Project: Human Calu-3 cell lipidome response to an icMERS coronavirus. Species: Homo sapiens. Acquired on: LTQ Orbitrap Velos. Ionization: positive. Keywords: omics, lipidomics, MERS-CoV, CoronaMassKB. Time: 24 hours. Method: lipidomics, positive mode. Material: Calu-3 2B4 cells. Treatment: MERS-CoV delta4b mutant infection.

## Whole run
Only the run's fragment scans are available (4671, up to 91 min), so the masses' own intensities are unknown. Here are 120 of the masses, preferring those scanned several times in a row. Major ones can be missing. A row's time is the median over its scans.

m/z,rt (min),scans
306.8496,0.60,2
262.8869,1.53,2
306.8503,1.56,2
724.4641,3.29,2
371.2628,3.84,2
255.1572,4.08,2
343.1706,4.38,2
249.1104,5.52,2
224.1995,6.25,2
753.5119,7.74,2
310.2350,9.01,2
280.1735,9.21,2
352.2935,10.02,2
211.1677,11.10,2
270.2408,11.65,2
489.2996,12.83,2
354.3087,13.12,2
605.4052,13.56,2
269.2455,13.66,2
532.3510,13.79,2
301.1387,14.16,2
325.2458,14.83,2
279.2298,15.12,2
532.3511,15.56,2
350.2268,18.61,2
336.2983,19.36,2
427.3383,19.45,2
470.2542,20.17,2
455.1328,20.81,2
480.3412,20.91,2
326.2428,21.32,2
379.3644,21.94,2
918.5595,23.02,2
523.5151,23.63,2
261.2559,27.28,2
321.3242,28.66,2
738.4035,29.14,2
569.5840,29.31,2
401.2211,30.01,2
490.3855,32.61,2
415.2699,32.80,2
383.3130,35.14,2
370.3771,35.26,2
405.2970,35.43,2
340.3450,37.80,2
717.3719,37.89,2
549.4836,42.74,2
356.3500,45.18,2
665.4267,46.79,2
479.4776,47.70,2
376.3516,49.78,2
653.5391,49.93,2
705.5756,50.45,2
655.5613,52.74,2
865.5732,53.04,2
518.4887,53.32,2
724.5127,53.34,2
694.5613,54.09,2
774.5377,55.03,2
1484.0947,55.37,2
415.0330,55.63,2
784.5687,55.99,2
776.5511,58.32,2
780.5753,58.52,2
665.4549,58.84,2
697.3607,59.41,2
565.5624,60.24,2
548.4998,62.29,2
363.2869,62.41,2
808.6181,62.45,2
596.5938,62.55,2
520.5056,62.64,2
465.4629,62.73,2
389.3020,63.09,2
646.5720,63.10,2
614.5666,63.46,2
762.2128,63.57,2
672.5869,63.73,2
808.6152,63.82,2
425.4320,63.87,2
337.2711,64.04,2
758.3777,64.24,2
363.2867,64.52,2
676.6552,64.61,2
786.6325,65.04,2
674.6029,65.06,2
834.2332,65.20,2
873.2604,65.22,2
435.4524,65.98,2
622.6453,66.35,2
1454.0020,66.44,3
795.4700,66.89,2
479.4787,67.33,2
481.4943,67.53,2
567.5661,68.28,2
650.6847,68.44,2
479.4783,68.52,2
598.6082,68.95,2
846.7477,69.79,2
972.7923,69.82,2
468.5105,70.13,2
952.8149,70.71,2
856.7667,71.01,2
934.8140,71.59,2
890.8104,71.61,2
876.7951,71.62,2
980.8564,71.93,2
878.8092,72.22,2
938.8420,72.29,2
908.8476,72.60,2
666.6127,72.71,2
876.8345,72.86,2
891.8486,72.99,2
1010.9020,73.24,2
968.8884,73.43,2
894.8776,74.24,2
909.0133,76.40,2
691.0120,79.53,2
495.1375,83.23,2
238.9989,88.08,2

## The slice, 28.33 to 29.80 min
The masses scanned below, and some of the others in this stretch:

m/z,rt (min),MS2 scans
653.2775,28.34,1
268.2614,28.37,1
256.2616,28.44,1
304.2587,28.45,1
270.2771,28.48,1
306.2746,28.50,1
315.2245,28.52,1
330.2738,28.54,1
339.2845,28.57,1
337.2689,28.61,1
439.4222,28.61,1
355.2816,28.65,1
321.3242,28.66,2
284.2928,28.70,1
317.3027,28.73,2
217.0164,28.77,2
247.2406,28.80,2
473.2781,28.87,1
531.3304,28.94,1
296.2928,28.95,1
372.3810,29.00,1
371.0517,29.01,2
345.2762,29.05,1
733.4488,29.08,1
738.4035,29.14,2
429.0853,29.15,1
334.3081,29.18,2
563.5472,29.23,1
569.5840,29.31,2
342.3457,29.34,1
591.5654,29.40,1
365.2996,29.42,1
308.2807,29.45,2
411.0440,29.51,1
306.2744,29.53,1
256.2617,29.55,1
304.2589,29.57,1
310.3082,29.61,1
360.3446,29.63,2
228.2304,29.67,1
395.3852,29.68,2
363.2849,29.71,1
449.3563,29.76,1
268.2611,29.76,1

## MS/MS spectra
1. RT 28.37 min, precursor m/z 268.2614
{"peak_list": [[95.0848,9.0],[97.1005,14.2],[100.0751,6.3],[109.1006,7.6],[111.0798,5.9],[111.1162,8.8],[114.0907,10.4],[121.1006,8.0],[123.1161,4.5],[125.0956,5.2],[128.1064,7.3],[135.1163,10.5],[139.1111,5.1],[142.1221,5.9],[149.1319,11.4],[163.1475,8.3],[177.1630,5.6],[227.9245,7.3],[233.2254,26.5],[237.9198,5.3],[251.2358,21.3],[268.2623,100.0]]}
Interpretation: Likely the lipid FA 17:1 amide (C17H33NO, [M+H]+). Confidence 0.81.
Annotated peaks: 268.2623 C17H34NO+ precursor; 251.2358 C17H31O+ loss of NH3; 233.2254 C17H29+ loss of H2O + NH3; 142.1221 C8H16NO+ loss of C9H18; 139.1111 C9H15O+ loss of C8H19N; 135.1163 C10H15+; 128.1064 C7H14NO+ loss of C10H20; 125.0956 C8H13O+ loss of C9H21N; 123.1161 C9H15+ loss of C8H19NO; 121.1006 C9H13+; 114.0907 C6H12NO+ loss of C11H22; 111.1162 C8H15+ loss of C9H19NO; 111.0798 C7H11O+ loss of C10H23N; 109.1006 C8H13+ loss of C9H21NO; 100.0751 C5H10NO+ loss of C12H24; 97.1005 C7H13+ loss of C10H21NO; 95.0848 C7H11+ loss of C10H23NO

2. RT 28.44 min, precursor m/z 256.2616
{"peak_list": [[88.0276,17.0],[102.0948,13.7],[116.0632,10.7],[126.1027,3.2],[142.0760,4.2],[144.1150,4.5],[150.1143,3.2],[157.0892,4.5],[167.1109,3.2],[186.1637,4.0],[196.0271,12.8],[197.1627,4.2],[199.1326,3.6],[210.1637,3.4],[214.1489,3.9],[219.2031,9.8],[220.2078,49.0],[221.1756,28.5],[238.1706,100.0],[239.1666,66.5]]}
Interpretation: Tentative composition C16H34NO+. A better scan would help confirm this. Some main peaks are unassigned, so the spectrum may be mixed.

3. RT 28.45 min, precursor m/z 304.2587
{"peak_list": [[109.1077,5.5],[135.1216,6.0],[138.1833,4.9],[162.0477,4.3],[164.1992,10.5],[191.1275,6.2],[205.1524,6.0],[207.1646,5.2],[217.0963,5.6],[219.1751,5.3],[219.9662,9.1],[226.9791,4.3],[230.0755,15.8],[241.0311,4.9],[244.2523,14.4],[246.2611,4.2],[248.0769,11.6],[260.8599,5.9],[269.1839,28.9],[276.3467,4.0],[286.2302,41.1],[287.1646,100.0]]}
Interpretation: Composition C18H35NNaO+; not identified further. Another ion of the same compound would help confirm this.

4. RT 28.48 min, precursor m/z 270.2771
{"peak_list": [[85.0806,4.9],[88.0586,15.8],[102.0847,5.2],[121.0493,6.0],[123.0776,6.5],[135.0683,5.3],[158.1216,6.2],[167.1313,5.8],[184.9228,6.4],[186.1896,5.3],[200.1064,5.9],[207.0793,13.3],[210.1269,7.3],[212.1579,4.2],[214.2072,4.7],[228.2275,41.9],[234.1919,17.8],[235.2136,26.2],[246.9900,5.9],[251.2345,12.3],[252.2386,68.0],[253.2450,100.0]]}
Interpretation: Tentative composition C17H36NO+. Some main peaks are unassigned, so the spectrum may be mixed.

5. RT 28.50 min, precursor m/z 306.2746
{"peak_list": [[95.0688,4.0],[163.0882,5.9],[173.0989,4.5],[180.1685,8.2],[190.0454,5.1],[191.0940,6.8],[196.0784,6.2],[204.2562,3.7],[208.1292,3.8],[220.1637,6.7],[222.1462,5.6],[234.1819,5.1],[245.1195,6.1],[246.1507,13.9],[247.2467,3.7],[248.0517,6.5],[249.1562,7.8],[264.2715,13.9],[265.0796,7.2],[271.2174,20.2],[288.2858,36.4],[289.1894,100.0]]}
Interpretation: Tentative composition C18H37NNaO+. Another ion of the same compound would help confirm this. Some main peaks are unassigned, so the spectrum may be mixed.

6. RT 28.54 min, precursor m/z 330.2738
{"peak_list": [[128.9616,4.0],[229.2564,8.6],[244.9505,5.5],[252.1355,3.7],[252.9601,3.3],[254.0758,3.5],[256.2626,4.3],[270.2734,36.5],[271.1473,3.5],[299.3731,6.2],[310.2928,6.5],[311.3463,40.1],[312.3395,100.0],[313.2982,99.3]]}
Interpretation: Tentative composition C20H37NNaO+. Another ion of the same compound would help confirm this. Some main peaks are unassigned, so the spectrum may be mixed.

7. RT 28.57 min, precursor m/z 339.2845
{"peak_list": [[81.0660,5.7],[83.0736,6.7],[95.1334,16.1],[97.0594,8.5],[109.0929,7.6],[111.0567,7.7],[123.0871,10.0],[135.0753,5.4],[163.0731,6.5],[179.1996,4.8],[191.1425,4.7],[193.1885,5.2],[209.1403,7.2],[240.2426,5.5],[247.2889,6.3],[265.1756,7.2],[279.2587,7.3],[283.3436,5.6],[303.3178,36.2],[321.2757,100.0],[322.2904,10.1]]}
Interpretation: Tentative composition C19H40NaO3+. Another ion of the same compound would help confirm this. Confidence 0.89.
Annotated peaks: 321.2757 C19H38NaO2+ loss of H2O

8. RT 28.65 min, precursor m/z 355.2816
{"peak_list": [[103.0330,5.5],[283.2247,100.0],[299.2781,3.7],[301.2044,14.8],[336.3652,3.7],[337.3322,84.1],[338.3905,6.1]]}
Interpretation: Tentative composition C21H39O4+. Confidence 0.74.
Annotated peaks: 283.2247 C17H31O3+ loss of C4H8O

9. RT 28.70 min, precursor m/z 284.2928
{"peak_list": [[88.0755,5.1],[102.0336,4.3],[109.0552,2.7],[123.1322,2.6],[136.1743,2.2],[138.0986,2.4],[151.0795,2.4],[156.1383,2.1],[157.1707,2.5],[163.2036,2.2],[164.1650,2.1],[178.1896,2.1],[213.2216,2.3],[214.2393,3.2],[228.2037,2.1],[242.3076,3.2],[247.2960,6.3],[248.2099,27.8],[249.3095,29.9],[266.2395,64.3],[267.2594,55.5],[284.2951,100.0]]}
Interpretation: Tentative composition C18H38NO+. Some main peaks are unassigned, so the spectrum may be mixed.

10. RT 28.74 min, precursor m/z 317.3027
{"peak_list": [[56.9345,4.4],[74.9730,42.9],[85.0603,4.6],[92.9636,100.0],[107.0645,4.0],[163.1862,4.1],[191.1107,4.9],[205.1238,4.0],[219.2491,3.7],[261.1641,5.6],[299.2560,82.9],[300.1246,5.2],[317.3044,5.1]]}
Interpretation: Tentative composition C19H41O3+. A better scan would help confirm this. Some main peaks are unassigned, so the spectrum may be mixed.

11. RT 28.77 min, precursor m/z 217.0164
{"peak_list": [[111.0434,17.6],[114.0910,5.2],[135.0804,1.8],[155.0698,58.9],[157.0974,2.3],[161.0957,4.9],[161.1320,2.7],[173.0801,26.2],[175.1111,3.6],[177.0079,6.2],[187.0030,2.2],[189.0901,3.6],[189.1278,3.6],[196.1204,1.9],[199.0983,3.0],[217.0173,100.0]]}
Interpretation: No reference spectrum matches. Formula: undetermined. Low-mass fragments fit 111.0434 C6H7O2+.

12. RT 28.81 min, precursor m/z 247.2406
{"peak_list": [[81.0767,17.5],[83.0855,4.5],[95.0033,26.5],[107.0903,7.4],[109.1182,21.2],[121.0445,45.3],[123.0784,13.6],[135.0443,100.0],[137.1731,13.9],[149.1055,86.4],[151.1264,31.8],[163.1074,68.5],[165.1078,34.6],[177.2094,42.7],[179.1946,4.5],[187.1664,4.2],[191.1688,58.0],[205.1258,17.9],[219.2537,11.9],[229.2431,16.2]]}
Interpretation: Composition C18H31+; not identified further. A better scan would help confirm this. Some main peaks are unassigned, so the spectrum may be mixed.

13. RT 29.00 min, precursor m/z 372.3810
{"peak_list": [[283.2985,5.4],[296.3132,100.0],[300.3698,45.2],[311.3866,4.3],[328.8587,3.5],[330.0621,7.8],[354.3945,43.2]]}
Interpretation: Tentative composition C23H50NO2+.

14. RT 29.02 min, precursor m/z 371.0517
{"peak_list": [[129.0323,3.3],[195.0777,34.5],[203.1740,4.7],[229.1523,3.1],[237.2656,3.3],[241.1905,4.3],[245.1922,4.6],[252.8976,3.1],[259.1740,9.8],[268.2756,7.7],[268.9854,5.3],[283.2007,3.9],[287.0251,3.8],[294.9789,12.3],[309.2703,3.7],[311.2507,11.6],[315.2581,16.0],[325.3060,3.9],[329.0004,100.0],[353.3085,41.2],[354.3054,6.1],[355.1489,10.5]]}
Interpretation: Reads as metal adduct ion. A better scan would help confirm this. Confidence 0.76.

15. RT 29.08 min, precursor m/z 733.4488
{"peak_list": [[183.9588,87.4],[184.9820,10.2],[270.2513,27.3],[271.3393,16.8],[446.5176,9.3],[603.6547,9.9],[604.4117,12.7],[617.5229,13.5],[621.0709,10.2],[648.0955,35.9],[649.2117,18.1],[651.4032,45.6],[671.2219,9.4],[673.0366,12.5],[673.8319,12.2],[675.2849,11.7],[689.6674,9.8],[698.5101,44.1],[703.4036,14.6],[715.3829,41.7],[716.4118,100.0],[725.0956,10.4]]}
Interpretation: Tentative composition C41H65O11+. A better scan would help confirm this. Some main peaks are unassigned, so the spectrum may be mixed.

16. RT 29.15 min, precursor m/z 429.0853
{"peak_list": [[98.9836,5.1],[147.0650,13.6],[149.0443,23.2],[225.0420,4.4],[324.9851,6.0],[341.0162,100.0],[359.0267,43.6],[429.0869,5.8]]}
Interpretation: Reads as siloxane background ion. Confidence 0.95.

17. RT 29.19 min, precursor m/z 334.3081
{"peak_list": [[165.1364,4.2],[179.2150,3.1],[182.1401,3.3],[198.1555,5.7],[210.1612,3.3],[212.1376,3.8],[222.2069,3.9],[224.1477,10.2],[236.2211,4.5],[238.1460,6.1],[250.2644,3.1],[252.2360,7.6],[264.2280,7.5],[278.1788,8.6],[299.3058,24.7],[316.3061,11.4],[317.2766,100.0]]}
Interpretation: Tentative composition C22H40NO+.

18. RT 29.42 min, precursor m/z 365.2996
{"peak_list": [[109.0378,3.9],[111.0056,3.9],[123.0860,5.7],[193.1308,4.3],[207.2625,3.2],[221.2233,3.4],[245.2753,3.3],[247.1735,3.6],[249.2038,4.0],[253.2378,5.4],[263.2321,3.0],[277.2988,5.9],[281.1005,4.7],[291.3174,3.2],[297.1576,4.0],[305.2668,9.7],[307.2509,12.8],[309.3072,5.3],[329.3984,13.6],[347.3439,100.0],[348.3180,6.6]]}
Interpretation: Tentative composition C21H42NaO3+. Another ion of the same compound would help confirm this.

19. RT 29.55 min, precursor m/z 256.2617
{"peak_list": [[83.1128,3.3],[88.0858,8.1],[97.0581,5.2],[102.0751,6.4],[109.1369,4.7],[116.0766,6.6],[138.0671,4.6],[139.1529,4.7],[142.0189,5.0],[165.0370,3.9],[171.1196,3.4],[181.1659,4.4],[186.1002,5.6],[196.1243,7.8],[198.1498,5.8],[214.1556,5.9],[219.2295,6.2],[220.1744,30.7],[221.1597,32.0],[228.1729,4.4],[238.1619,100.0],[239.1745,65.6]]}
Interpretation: Tentative composition C16H34NO+. Some main peaks are unassigned, so the spectrum may be mixed.

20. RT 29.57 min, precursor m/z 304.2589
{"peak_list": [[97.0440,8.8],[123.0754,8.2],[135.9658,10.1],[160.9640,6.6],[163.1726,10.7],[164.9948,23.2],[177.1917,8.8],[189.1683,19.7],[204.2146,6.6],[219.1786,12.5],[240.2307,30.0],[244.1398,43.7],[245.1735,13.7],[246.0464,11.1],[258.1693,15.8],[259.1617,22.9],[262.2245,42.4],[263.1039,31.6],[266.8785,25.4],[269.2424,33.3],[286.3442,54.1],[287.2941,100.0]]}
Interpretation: Composition C18H35NNaO+; not identified further. Another ion of the same compound would help confirm this. Some main peaks are unassigned, so the spectrum may be mixed.

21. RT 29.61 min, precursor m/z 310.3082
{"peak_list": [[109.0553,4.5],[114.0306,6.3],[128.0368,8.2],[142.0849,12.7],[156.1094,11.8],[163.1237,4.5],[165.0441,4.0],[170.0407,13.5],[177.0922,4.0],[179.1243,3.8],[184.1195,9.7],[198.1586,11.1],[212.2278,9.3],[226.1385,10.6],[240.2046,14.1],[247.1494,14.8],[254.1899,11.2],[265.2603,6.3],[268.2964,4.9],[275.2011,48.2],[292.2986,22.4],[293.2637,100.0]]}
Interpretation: Tentative composition C20H40NO+.

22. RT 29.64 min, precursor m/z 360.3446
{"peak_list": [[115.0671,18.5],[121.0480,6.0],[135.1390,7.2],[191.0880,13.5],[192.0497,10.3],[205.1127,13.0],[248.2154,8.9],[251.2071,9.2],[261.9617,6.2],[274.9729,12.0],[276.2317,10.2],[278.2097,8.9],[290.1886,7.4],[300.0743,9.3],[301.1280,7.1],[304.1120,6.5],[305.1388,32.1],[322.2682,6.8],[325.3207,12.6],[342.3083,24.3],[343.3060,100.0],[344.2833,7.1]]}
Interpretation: Tentative composition C21H46NO3+.

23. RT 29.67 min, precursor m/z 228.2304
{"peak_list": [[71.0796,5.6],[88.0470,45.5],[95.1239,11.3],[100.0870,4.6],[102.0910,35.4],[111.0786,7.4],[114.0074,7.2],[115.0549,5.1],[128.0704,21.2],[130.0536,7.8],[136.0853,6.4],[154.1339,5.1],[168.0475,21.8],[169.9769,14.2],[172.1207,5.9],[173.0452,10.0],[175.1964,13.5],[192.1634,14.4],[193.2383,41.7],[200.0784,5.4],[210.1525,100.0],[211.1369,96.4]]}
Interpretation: Tentative composition C14H30NO+. Some main peaks are unassigned, so the spectrum may be mixed.

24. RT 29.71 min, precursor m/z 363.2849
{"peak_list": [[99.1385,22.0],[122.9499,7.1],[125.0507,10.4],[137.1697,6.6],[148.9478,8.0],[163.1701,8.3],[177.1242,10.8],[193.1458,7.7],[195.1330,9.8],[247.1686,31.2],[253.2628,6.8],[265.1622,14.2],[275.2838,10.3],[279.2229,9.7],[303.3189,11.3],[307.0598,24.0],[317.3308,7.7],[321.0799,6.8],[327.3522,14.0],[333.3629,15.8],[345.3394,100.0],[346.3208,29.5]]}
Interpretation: Composition C21H40NaO3+; not identified further. Another ion of the same compound would help confirm this.

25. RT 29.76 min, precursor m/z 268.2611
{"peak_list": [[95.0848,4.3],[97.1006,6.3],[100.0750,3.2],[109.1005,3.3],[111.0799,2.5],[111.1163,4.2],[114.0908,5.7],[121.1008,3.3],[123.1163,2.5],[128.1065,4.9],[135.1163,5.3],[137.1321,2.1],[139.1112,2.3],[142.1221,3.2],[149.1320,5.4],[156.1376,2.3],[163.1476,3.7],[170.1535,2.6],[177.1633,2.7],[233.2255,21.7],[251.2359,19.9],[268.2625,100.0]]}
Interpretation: A weak lead: FA 17:1 amide, C17H33NO, [M+H]+. Confidence 0.61.
Annotated peaks: 268.2625 C17H34NO+ precursor; 251.2359 C17H31O+ loss of NH3; 233.2255 C17H29+ loss of H2O + NH3; 170.1535 C10H20NO+ loss of C7H14; 156.1376 C9H18NO+ loss of C8H16; 142.1221 C8H16NO+ loss of C9H18; 139.1112 C9H15O+ loss of C8H19N; 137.1321 C10H17+ loss of C7H17NO; 135.1163 C10H15+; 128.1065 C7H14NO+ loss of C10H20; 123.1163 C9H15+ loss of C8H19NO; 121.1008 C9H13+; 114.0908 C6H12NO+ loss of C11H22; 111.1163 C8H15+ loss of C9H19NO; 111.0799 C7H11O+ loss of C10H23N; 109.1005 C8H13+ loss of C9H21NO; 100.0750 C5H10NO+ loss of C12H24; 97.1006 C7H13+ loss of C10H21NO; 95.0848 C7H11+ loss of C10H23NO

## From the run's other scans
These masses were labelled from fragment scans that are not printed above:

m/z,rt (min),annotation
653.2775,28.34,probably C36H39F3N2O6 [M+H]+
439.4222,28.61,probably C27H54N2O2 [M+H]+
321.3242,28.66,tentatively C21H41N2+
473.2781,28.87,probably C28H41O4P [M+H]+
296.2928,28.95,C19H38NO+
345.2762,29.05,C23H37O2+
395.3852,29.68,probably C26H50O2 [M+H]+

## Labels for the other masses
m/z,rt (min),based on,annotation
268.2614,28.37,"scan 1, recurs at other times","likely FA 17:1 amide, C17H33NO [M+H]+, usually a lab contaminant (perhaps background, or a peak's tail)"
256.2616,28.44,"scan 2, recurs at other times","tentatively C16H34NO+ (the spectrum may be mixed) (perhaps background, or a peak's tail)"
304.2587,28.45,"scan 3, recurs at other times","probably C18H35NNaO+ (perhaps background, or a peak's tail)"
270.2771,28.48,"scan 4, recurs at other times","tentatively C17H36NO+ (the spectrum may be mixed) (perhaps background, or a peak's tail)"
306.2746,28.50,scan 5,tentatively C18H37NNaO+ (the spectrum may be mixed)
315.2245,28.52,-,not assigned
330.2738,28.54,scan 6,tentatively C20H37NNaO+ (the spectrum may be mixed)
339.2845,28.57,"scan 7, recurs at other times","tentatively C19H40NaO3+ (perhaps background, or a peak's tail)"
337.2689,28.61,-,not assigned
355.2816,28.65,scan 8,tentatively C21H39O4+
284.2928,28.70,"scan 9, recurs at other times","tentatively C18H38NO+ (the spectrum may be mixed) (perhaps background, or a peak's tail)"
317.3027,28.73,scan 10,tentatively C19H41O3+ (the spectrum may be mixed)
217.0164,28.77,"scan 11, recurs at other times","not assigned (perhaps background, or a peak's tail)"
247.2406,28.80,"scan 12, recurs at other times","probably C18H31+ (the spectrum may be mixed) (perhaps background, or a peak's tail)"
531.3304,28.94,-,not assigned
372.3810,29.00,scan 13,tentatively C23H50NO2+
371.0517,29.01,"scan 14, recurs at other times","probably a metal adduct ion (perhaps background, or a peak's tail)"
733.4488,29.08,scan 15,tentatively C41H65O11+ (the spectrum may be mixed)
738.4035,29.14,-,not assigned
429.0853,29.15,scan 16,probably a siloxane background ion
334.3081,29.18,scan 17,tentatively C22H40NO+
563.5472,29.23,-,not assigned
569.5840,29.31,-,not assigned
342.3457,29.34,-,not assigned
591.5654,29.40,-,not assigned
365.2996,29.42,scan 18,tentatively C21H42NaO3+
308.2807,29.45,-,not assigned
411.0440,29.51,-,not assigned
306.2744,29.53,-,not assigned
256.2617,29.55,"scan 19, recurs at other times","tentatively C16H34NO+ (the spectrum may be mixed) (perhaps background, or a peak's tail)"
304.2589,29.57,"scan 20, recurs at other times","probably C18H35NNaO+ (the spectrum may be mixed) (perhaps background, or a peak's tail)"
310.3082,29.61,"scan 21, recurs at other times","tentatively C20H40NO+ (perhaps background, or a peak's tail)"
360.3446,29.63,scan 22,tentatively C21H46NO3+
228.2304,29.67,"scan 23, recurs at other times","tentatively C14H30NO+ (the spectrum may be mixed) (perhaps background, or a peak's tail)"
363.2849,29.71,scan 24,probably C21H40NaO3+
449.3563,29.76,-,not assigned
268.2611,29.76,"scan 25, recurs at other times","tentatively FA 17:1 amide, C17H33NO [M+H]+, usually a lab contaminant (perhaps background, or a peak's tail)"